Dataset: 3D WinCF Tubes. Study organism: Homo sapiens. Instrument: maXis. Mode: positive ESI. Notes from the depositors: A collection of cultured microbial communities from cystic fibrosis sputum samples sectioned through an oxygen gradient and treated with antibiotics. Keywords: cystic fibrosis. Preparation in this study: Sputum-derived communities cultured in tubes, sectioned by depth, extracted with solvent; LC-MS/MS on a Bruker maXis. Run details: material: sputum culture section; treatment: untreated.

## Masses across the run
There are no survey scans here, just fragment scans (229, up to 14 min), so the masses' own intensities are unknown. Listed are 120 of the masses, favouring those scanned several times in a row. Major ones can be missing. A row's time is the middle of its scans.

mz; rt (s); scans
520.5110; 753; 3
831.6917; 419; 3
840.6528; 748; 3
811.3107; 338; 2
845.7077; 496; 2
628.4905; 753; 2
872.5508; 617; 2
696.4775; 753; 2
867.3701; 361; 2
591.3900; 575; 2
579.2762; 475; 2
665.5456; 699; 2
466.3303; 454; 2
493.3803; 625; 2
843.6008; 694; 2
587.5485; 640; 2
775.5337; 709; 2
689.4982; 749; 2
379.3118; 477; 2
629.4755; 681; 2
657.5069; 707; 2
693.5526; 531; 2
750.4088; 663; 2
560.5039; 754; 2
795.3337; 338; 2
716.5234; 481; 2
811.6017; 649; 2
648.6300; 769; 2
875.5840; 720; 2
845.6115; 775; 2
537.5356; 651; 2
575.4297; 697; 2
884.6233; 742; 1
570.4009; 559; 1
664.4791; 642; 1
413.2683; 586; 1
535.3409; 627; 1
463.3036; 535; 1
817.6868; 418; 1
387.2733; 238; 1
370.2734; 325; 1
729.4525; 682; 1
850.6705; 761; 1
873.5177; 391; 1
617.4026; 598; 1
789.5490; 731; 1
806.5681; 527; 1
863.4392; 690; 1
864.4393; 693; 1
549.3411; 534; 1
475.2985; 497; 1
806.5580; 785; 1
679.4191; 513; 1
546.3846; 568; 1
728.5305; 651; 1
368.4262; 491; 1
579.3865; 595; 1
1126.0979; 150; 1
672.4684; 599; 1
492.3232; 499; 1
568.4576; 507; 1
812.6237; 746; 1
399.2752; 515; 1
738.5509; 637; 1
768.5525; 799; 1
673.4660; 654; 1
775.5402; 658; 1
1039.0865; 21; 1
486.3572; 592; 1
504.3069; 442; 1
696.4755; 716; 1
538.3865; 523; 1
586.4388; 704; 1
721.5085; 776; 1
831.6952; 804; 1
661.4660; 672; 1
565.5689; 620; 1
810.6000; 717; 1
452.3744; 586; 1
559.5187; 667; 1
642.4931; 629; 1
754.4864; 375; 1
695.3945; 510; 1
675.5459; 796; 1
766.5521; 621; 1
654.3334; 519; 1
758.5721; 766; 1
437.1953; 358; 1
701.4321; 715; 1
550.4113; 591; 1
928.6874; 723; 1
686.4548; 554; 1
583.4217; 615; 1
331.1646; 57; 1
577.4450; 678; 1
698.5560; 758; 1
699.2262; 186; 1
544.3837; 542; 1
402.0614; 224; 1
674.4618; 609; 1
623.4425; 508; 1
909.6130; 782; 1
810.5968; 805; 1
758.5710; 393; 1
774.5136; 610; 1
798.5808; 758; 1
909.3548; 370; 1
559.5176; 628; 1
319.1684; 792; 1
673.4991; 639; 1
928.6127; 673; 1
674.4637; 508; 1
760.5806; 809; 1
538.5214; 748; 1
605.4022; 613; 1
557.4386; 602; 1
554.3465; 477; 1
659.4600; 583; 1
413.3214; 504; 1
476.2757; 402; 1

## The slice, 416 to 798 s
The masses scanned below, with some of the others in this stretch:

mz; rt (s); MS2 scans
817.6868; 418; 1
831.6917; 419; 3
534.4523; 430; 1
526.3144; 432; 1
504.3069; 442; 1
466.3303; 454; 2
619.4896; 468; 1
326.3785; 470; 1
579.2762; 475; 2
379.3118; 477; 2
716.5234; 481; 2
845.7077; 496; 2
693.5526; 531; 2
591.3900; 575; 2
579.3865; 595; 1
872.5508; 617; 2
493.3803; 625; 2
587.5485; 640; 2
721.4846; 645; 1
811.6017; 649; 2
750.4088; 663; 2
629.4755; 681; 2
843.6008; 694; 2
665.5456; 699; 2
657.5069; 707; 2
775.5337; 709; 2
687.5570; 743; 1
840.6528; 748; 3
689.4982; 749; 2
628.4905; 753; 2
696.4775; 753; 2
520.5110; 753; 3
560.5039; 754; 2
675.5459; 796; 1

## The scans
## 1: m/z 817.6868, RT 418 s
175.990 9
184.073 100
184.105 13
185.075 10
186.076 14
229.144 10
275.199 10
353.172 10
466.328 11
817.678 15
Ion formula probably C46H94N2O7P+. This scan alone may not settle the call.
Assigned peaks: 186.076: C8H12NO4+ | 275.199: C18H27O2+ | 466.328: C23H49NO6P+ | 817.678: C46H94N2O7P+ (precursor)

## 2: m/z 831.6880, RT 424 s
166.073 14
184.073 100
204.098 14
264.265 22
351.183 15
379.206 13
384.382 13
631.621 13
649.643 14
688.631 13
Tentatively the lipid SM 42:1;O3 (C47H95N2O7P, [M+H]+). This scan alone may not settle the call.
Assigned peaks: 264.265: C18H34N+ | 384.382: C24H50NO2+ | 688.631: C41H87NO4P+

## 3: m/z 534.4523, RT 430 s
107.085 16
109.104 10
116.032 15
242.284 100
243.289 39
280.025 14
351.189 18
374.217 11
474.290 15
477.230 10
Ion formula probably C33H60NO4+. Some main peaks are unassigned, so the spectrum may be mixed.

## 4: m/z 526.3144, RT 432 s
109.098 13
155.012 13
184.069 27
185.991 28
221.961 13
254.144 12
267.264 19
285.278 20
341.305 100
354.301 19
Tentatively the lipid LPS 18:0 (C24H48NO9P, [M+H]+).
Assigned peaks: 285.278: C18H37O2+ | 341.305: C21H41O3+ | 354.301: C21H40NO3+

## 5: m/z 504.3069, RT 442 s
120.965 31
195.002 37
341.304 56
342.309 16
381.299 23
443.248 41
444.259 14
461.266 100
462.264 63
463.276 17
Tentatively the lipid LPE 18:0 (C23H48NO7P, [M+Na]+).
Assigned peaks: 195.002: C3H9NaO6P+ | 341.304: C21H41O3+ | 461.266: C21H43NaO7P+ (loss of C2H5N) | 463.276: C21H45NaO7P+ (loss of C2H3N)

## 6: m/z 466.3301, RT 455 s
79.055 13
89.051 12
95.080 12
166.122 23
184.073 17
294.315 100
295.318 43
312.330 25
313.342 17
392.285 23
Ion formula probably C23H49NO6P+.
Assigned peaks: 166.122: C10H16NO+ | 294.315: C20H40N+

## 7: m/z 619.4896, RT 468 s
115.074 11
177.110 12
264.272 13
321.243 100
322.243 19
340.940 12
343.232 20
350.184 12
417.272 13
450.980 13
Ion formula probably C36H68NaO6+. This scan alone may not settle the call.

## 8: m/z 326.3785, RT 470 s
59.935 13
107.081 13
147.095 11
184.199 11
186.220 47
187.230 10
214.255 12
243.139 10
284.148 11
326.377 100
Tentatively Didecyl-dimethylammonium, CCCCCCCCCC[N+](C)(C)CCCCCCCCCC or a related isomer (C22H48N, [M]+).

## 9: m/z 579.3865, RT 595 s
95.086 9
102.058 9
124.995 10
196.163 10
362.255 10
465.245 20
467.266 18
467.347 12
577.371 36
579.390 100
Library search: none. No confident formula. Small ions: 95.086 C7H11+.

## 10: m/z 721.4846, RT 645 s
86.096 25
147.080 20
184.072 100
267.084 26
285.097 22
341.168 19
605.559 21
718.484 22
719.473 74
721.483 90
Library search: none. No confident formula. Small ions: 86.096 C5H12N+.

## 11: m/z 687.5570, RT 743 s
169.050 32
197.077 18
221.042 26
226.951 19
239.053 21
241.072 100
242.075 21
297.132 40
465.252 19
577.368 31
Ion formula probably C39H76NO8+. What was isolated is the M+1 isotope of that ion.

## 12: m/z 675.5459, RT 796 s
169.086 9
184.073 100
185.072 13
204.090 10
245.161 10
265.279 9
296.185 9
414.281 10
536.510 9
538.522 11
Likely the lipid SM 32:1;O2 (C37H75N2O6P, [M+H]+).
Assigned peaks: 169.086: C9H13O3+

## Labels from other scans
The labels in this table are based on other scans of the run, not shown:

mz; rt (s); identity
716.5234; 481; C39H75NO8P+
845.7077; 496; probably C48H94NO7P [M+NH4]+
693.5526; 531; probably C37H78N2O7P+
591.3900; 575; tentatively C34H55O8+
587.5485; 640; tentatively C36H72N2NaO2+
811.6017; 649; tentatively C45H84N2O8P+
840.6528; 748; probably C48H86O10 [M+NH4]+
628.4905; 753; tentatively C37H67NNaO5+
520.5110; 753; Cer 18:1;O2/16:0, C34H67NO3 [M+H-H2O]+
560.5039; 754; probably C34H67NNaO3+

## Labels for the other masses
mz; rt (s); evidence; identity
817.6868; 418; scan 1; tentatively C46H94N2O7P+
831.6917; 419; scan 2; tentatively SM 42:1;O3, C47H95N2O7P [M+H]+
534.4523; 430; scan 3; tentatively C33H60NO4+ (the spectrum may be mixed)
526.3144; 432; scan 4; tentatively LPS 18:0, C24H48NO9P [M+H]+
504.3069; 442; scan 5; tentatively LPE 18:0, C23H48NO7P [M+Na]+
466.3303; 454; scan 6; tentatively C23H49NO6P+
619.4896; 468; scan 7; tentatively C36H68NaO6+
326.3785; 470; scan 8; tentatively Didecyl-dimethylammonium or an isomer, C22H48N [M]+, usually a lab contaminant
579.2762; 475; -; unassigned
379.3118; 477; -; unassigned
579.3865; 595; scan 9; unassigned
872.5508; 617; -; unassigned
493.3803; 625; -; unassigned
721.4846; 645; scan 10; unassigned
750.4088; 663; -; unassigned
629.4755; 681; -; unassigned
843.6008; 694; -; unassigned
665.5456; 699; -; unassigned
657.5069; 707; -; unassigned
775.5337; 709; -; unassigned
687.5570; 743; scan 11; perhaps an isotope peak of C39H76NO8+
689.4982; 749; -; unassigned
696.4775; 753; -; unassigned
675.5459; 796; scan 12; likely SM 32:1;O2, C37H75N2O6P [M+H]+